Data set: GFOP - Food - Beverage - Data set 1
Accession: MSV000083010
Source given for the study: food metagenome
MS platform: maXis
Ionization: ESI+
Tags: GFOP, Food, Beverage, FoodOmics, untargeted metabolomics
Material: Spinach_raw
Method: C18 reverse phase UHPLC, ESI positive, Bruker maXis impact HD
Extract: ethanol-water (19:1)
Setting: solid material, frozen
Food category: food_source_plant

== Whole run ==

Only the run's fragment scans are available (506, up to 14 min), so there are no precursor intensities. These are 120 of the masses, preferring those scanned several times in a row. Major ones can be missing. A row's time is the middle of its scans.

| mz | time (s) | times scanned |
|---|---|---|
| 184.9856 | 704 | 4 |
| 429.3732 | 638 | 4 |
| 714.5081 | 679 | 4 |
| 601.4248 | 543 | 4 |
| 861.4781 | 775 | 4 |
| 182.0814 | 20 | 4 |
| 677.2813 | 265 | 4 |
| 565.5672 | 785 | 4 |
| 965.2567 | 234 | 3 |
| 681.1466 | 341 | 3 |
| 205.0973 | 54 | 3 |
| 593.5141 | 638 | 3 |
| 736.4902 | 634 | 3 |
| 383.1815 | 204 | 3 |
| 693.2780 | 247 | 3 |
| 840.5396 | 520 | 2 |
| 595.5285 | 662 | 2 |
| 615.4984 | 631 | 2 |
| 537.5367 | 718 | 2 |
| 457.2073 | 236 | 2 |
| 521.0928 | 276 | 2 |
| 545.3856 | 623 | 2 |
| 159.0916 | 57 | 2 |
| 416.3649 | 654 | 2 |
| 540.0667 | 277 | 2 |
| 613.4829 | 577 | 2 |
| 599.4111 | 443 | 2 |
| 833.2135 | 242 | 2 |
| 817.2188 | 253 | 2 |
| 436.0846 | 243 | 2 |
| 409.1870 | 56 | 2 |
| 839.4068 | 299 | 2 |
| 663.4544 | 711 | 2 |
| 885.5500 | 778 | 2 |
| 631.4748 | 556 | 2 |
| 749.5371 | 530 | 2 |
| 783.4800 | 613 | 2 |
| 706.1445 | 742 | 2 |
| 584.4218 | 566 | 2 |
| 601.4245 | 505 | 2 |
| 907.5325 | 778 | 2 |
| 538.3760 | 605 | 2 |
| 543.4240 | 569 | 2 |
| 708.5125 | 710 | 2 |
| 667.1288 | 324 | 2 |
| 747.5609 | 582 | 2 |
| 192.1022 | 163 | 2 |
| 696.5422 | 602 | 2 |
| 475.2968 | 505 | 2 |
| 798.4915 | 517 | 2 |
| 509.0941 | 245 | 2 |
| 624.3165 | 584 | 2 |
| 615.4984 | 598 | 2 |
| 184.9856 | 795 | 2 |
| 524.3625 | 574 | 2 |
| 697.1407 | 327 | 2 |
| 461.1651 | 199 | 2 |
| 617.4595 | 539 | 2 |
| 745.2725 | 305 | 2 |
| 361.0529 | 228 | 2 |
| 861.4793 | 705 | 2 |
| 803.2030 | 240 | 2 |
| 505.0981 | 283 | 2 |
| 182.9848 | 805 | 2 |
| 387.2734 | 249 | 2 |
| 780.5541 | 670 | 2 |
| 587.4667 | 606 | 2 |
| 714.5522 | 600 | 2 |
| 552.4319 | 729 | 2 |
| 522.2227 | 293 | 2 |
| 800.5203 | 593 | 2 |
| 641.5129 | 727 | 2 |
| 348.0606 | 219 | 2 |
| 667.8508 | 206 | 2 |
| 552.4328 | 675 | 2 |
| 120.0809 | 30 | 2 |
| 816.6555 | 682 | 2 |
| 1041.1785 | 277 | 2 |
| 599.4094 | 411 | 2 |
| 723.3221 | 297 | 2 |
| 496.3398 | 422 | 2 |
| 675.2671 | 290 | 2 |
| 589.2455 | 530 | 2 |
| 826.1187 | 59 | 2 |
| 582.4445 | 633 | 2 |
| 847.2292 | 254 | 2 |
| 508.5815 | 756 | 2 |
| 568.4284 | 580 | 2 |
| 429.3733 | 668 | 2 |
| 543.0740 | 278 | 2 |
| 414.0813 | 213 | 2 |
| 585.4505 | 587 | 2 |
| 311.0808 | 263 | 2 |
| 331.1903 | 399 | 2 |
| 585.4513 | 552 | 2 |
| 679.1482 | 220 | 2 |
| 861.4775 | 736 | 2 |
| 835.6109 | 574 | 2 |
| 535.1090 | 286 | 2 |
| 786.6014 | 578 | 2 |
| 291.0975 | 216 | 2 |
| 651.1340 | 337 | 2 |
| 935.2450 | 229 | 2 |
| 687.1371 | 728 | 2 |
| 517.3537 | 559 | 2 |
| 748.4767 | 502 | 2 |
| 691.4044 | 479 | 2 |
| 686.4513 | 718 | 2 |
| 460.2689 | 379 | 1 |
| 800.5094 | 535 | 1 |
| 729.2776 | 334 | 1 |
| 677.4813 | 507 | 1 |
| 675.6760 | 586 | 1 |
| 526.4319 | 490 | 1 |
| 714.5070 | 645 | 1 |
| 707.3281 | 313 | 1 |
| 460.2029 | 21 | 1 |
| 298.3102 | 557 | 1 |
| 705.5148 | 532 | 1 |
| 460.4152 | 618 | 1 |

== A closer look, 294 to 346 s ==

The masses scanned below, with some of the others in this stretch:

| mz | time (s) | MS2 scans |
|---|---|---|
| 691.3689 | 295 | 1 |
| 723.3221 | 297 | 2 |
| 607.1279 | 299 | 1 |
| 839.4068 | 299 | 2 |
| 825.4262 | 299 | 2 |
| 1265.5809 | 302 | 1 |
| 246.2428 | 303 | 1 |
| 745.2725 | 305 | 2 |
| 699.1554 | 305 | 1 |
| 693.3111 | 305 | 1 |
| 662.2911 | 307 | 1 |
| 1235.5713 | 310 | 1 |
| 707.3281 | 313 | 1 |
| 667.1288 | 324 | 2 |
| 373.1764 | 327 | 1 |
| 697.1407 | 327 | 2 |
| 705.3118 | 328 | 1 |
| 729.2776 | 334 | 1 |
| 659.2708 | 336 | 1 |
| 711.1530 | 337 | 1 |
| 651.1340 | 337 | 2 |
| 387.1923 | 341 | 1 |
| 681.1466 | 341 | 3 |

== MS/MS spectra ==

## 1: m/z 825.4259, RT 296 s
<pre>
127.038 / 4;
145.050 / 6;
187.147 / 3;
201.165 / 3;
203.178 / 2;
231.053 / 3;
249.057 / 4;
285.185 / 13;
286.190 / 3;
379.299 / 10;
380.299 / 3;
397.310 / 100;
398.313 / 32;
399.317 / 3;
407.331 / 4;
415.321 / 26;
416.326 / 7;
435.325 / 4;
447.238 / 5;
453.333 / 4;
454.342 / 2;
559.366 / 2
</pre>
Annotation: Ion C42H65O16+, likely [M+H]+ of C42H64O16; structure open. Estimated probability 0.79.
Peak assignments: 145.050 C6H9O4+; 285.185 C19H25O2+; 379.299 C27H39O+; 397.310 C27H41O2+; 407.331 C29H43O+; 415.321 C27H43O3+; 447.238 C25H35O7+

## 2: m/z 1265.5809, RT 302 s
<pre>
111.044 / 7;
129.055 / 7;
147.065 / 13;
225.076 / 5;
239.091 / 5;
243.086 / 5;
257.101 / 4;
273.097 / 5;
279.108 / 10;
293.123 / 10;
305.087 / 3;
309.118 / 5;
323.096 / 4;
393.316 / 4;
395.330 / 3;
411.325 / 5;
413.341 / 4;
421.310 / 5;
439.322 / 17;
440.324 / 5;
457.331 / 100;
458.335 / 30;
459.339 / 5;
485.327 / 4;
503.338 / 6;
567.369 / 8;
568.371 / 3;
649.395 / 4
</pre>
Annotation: Tentatively CC1OC(OC(=O)C23CCC(C)(C)CC2C2=CCC4C5(C)CC(O)C(OC6OC(C(=O)O)C(O)C(OC7OCC(O)C(O)C7O)C6O)C(C)(C(=O)O)C5CCC4(C)C2(C)CC3)C(OC2OC(C)C(OC3OC(CO)C(O)C(O)C3O)C(O)C2O)C(O)C1O or a related isomer (C59H92O29, [M+H]+). Estimated probability 0.52.
Peak assignments: 111.044 C6H7O2+; 129.055 C6H9O3+; 147.065 C6H11O4+; 225.076 C11H13O5+; 239.091 C12H15O5+; 243.086 C11H15O6+; 257.101 C12H17O6+; 273.097 C12H17O7+; 279.108 C11H19O8+; 293.123 C12H21O8+; 309.118 C12H21O9+; 393.316 C28H41O+; 411.325 C28H43O2+; 421.310 C29H41O2+; 439.322 C29H43O3+; 457.331 C29H45O4+; 485.327 C30H45O5+; 503.338 C30H47O6+

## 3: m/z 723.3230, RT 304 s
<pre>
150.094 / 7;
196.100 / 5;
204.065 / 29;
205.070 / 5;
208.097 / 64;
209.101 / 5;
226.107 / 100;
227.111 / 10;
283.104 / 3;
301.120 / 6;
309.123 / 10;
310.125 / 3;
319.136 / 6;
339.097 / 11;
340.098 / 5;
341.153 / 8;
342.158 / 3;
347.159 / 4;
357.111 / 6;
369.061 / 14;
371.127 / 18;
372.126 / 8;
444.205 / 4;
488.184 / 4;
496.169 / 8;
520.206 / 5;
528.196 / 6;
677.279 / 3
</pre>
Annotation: Ion formula probably C37H47N4O11+. Another ion of the same compound would help confirm this. Estimated probability 0.50.
Peak assignments: 204.065 C11H10NO3+; 208.097 C11H14NO3+; 226.107 C11H16NO4+; 309.123 C18H17N2O3+; 339.097 C18H15N2O5+; 341.153 C24H21O2+; 357.111 C23H17O4+; 371.127 C24H19O4+; 372.126 C11H22N3O11+; 520.206 C28H30N3O7+; 528.196 C26H30N3O9+ (C11H17NO2 lost)

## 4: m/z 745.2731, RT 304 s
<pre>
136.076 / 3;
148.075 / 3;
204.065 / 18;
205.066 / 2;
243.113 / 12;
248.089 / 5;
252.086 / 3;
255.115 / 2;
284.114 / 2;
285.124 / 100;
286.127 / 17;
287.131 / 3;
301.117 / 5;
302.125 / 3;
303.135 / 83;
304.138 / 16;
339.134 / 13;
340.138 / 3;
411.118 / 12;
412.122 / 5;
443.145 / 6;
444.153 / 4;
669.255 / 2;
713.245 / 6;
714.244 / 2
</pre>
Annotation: Ion C38H41N4O12+, likely [M+H]+ of C38H40N4O12; structure open. Estimated probability 0.80. Class: Tetrapyrroles and derivatives.
Peak assignments: 204.065 C11H10NO3+; 243.113 C14H15N2O2+; 285.124 C16H17N2O3+; 301.117 C16H17N2O4+; 303.135 C16H19N2O4+; 339.134 C19H19N2O4+; 411.118 C21H19N2O7+; 443.145 C22H23N2O8+; 713.245 C37H37N4O11+ (CH4O lost)
Structure candidates for C38H40N4O12 [M+H]+, most likely first: COC(=O)C1C(=O)c2c([nH]c(Cc3[nH]c(C=O)c(C)c3CCOC(=O)CC(=O)O)c2C)C1c1[nH]c(C=C2NC(=O)C(C3CO3)=C2C)c(C)c1CCC(=O)O (in silico) 19%; none of these 81%

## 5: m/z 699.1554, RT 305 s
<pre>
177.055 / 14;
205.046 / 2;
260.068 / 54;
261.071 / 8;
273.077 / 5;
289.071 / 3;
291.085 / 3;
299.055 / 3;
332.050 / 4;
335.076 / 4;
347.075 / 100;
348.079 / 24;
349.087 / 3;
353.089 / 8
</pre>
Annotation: Composition C33H31O17+; not identified further. Estimated probability 0.94. Class: Flavonoids.
Peak assignments: 177.055 C10H9O3+; 260.068 C14H12O5+•; 273.077 C15H13O5+; 347.075 C17H15O8+

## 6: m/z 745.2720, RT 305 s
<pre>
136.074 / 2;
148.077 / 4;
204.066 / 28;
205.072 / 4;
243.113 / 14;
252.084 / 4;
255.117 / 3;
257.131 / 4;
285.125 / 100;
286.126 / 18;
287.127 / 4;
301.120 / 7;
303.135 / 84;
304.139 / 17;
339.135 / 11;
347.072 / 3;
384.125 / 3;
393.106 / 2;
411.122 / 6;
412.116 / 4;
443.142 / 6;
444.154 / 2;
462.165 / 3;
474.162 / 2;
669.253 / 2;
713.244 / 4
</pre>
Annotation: Ion C38H41N4O12+, likely [M+H]+ of C38H40N4O12; structure open. Estimated probability 0.81. Class: Tetrapyrroles and derivatives.
Peak assignments: 204.066 C11H10NO3+; 243.113 C14H15N2O2+; 285.125 C16H17N2O3+; 303.135 C16H19N2O4+; 339.135 C19H19N2O4+; 443.142 C17H23N4O10+
Structure candidates for C38H40N4O12 [M+H]+, most likely first: COC(=O)C1C(=O)c2c([nH]c(Cc3[nH]c(C=O)c(C)c3CCOC(=O)CC(=O)O)c2C)C1c1[nH]c(C=C2NC(=O)C(C3CO3)=C2C)c(C)c1CCC(=O)O (in silico) 19%; none of these 81%

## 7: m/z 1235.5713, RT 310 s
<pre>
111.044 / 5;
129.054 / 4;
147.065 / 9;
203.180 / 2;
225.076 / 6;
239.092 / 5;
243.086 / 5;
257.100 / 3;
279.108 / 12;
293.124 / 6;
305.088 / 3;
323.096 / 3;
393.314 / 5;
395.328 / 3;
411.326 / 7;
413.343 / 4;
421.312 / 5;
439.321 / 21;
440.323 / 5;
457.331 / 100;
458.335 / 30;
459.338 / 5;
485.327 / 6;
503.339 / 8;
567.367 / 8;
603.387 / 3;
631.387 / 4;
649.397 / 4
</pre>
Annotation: Tentatively CC1OC(OC(=O)C23CCC(C)(C)CC2C2=CCC4C5(C)CC(O)C(OC6OC(C(=O)O)C(O)C(O)C6O)C(C)(C(=O)O)C5CCC4(C)C2(C)CC3)C(OC2OC(C)C(OC3OCC(O)C(O)C3O)C(OC3OCC(O)C(O)C3O)C2O)C(O)C1O or a related isomer (C58H90O28, [M+H]+). Estimated probability 0.51. Class: Prenol lipids.
Peak assignments: 111.044 C6H7O2+; 147.065 C6H11O4+; 225.076 C11H13O5+; 239.092 C12H15O5+; 243.086 C11H15O6+; 279.108 C11H19O8+; 293.124 C12H21O8+; 393.314 C28H41O+; 411.326 C28H43O2+; 439.321 C29H43O3+; 457.331 C29H45O4+; 485.327 C30H45O5+
Structure candidates for C58H90O28 [M+H]+, most likely first: CC1OC(OC(=O)C23CCC(C)(C)CC2C2=CCC4C5(C)CC(O)C(OC6OC(C(=O)O)C(O)C(O)C6O)C(C)(C(=O)O)C5CCC4(C)C2(C)CC3)C(OC2OC(C)C(OC3OCC(O)C(O)C3O)C(OC3OCC(O)C(O)C3O)C2O)C(O)C1O 30%; CC1OC(OC(=O)C23CCC(C)(C)CC2C2=CCC4C5(C)CC(O)C(OC6OC(C(=O)O)C(O)C(OC7OCC(O)C(O)C7O)C6O)C(C)(C(=O)O)C5CCC4(C)C2(C)CC3)C(OC2OC(C)C(OC3OCC(O)C(O)C3O)C(O)C2O)C(O)C1O 15%; CC1OC(OC(=O)C23CCC(C)(C)CC2C2=CCC4C5(C(=O)O)CCC(O)C(C)(C(=O)O)C5CCC4(C)C2(C)CC3)C(OC2OC(C)C(OC3OC(CO)C(OC4OCC(O)C(O)C4OC4OCC(O)C(O)C4O)C(O)C3O)C(O)C2O)C(O)C1O 4%; CC1OC(OC2C(O)COC(OC3C(C)OC(OC4C(OC(=O)C56CCC(C)(C)CC5C5=CCC7C8(C)CC(O)C(OC9OC(C(=O)O)C(O)C(O)C9O)C(C)(C(=O)O)C8CCC7(C)C5(C)CC6)OCC(O)C4O)C(O)C3O)C2O)C(O)C(O)C1O (in silico) 4%; none of these 47%

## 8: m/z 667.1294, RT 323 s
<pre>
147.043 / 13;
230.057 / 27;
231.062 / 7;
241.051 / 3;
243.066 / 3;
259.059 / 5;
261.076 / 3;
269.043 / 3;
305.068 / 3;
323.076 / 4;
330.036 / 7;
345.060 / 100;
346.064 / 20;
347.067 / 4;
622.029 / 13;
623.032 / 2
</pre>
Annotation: Ion formula probably C32H27O16+. Estimated probability 0.67.
Peak assignments: 147.043 C9H7O2+; 230.057 C13H10O4+•; 345.060 C17H13O8+

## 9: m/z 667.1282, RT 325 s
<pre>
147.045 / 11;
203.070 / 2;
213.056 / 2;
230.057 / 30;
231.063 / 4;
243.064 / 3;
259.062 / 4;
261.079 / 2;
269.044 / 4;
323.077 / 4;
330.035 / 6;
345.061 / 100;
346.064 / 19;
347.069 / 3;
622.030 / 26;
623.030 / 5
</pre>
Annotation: Ion formula probably C32H27O16+. Estimated probability 0.67.
Peak assignments: 147.045 C9H7O2+; 230.057 C13H10O4+•; 345.061 C17H13O8+

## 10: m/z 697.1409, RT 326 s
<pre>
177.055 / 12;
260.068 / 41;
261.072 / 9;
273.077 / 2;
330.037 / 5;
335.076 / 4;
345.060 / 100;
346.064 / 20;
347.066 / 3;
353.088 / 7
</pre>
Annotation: Composition C33H29O17+; not identified further. Estimated probability 0.94.
Peak assignments: 177.055 C10H9O3+; 260.068 C14H12O5+•; 345.060 C17H13O8+; 353.088 C16H17O9+

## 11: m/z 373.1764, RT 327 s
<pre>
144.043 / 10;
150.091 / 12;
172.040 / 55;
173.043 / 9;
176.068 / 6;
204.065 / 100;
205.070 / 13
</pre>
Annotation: Ion formula probably C20H25N2O5+. Estimated probability 0.78.
Peak assignments: 150.091 C9H12NO+; 172.040 C10H6NO2+; 204.065 C11H10NO3+ (C9H15NO2 lost)

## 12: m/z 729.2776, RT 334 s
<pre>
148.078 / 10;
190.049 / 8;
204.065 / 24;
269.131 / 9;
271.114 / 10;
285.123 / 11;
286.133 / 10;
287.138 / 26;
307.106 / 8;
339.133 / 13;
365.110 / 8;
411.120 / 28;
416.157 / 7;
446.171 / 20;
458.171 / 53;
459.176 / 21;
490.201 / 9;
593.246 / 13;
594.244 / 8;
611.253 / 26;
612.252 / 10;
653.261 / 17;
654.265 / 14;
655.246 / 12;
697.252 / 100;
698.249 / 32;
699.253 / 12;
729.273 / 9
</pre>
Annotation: Tentative: Sao-PxB (C38H40N4O11, [M+H]+), C=CC1=C(C)C(=Cc2[nH]c(C3c4[nH]c(Cc5[nH]c(C=O)c(C)c5CCOC(=O)CC(=O)O)c(C)c4C(=O)C3C(=O)OC)c(CCC(=O)O)c2C)NC1=O, or a close isomer.
Peak assignments: 204.065 C11H10NO3+; 271.114 C8H19N2O8+; 285.123 C16H17N2O3+; 287.138 C16H19N2O3+; 339.133 C19H19N2O4+; 365.110 C15H17N4O7+; 411.120 C21H19N2O7+; 446.171 C25H24N3O5+; 458.171 C26H24N3O5+; 490.201 C32H28NO4+; 611.253 C36H37NO8+•; 653.261 C36H37N4O8+ (C2H4O3 lost); 697.252 C37H37N4O10+ (CH4O lost); 729.273 precursor

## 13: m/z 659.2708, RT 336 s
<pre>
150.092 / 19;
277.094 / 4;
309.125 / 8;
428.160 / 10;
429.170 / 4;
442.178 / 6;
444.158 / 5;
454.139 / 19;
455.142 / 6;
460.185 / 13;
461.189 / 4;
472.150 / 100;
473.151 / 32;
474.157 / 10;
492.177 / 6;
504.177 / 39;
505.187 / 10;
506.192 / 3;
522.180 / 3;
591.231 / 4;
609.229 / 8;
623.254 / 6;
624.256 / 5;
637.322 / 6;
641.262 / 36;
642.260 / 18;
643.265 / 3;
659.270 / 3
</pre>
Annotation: Ion C35H39N4O9+, likely [M+H]+ of C35H38N4O9; structure open. Estimated probability 0.95. Class: Tetrapyrroles and derivatives.
Peak assignments: 150.092 C9H12NO+; 428.160 C25H22N3O4+; 454.139 C26H20N3O5+; 460.185 C23H28N2O8+•; 472.150 C26H22N3O6+ (C9H17NO3 lost); 492.177 C26H26N3O7+ (C9H13NO2 lost); 504.177 C27H26N3O7+ (C8H13NO2 lost); 505.187 C29H29O8+ (C6H10N4O lost); 641.262 C35H37N4O8+ (H2O lost); 659.270 precursor

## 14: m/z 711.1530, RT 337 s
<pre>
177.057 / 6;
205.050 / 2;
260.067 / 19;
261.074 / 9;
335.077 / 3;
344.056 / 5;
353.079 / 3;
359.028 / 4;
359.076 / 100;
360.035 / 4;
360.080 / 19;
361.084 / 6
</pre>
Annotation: Ion formula probably C34H31O17+. Estimated probability 0.58.
Peak assignments: 359.076 C18H15O8+

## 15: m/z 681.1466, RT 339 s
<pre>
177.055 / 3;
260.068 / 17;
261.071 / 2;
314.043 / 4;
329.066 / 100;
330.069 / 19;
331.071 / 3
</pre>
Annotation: Ion formula probably C33H29O16+. Estimated probability 0.74.
Peak assignments: 260.068 C14H12O5+•; 329.066 C17H13O7+

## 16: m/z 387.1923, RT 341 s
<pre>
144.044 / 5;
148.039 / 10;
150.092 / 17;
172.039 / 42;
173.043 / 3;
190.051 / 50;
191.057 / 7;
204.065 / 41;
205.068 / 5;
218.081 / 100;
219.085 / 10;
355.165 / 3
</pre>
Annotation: Ion C21H27N2O5+, likely [M+H]+ of C21H26N2O5; structure open. Estimated probability 0.70.
Peak assignments: 144.044 C9H6NO+; 148.039 C8H6NO2+; 150.092 C9H12NO+; 172.039 C10H6NO2+; 204.065 C11H10NO3+ (C10H17NO2 lost); 218.081 C12H12NO3+ (C9H15NO2 lost)

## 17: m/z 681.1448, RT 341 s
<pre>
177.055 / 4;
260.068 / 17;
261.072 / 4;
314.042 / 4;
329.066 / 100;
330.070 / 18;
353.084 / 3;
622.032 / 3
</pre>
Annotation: Ion formula probably C33H29O16+. Estimated probability 0.74.
Peak assignments: 177.055 C10H9O3+; 260.068 C14H12O5+•; 329.066 C17H13O7+

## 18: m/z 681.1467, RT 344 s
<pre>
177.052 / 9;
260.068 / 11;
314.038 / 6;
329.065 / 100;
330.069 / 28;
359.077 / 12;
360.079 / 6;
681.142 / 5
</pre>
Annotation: Ion formula probably C33H29O16+. Estimated probability 0.74.
Peak assignments: 260.068 C14H12O5+•; 329.065 C17H13O7+; 359.077 C18H15O8+; 681.142 precursor

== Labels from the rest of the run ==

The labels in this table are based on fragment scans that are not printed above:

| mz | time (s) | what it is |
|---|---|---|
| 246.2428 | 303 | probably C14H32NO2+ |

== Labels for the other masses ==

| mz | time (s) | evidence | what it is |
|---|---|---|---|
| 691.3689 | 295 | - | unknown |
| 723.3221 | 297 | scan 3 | tentatively C37H47N4O11+ |
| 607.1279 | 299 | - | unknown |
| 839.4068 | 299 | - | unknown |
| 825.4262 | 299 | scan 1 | probably C42H64O16 [M+H]+ |
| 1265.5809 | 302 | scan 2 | tentatively CC1OC(OC(=O)C23CCC(C)(C)CC2C2=CCC4C5(C)CC(O)C(OC6OC(C(=O)O)C(O)C(OC7OCC(O)C(O)C7O)C6O)C(C)(C(=O)O)C5CCC4(C)C2(C)CC3)C(OC2OC(C)C(OC3OC(CO)C(O)C(O)C3O)C(O)C2O)C(O)C1O or an isomer, C59H92O29 [M+H]+ |
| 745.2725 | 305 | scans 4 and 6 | probably C38H40N4O12 [M+H]+ |
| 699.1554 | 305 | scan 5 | C33H31O17+ |
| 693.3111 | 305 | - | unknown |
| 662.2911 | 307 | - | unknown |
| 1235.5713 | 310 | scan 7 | tentatively CC1OC(OC(=O)C23CCC(C)(C)CC2C2=CCC4C5(C)CC(O)C(OC6OC(C(=O)O)C(O)C(O)C6O)C(C)(C(=O)O)C5CCC4(C)C2(C)CC3)C(OC2OC(C)C(OC3OCC(O)C(O)C3O)C(OC3OCC(O)C(O)C3O)C2O)C(O)C1O or an isomer, C58H90O28 [M+H]+ |
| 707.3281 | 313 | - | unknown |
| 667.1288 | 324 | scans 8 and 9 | tentatively C32H27O16+ |
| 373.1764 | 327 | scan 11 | tentatively C20H25N2O5+ |
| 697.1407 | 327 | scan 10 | C33H29O17+ |
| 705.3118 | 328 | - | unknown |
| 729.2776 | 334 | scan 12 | tentatively Sao-PxB or an isomer, C38H40N4O11 [M+H]+ |
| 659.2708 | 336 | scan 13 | probably C35H38N4O9 [M+H]+ |
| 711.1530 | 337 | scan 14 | tentatively C34H31O17+ |
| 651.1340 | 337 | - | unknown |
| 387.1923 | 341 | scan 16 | probably C21H26N2O5 [M+H]+ |
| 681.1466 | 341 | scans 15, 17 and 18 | tentatively C33H29O16+ |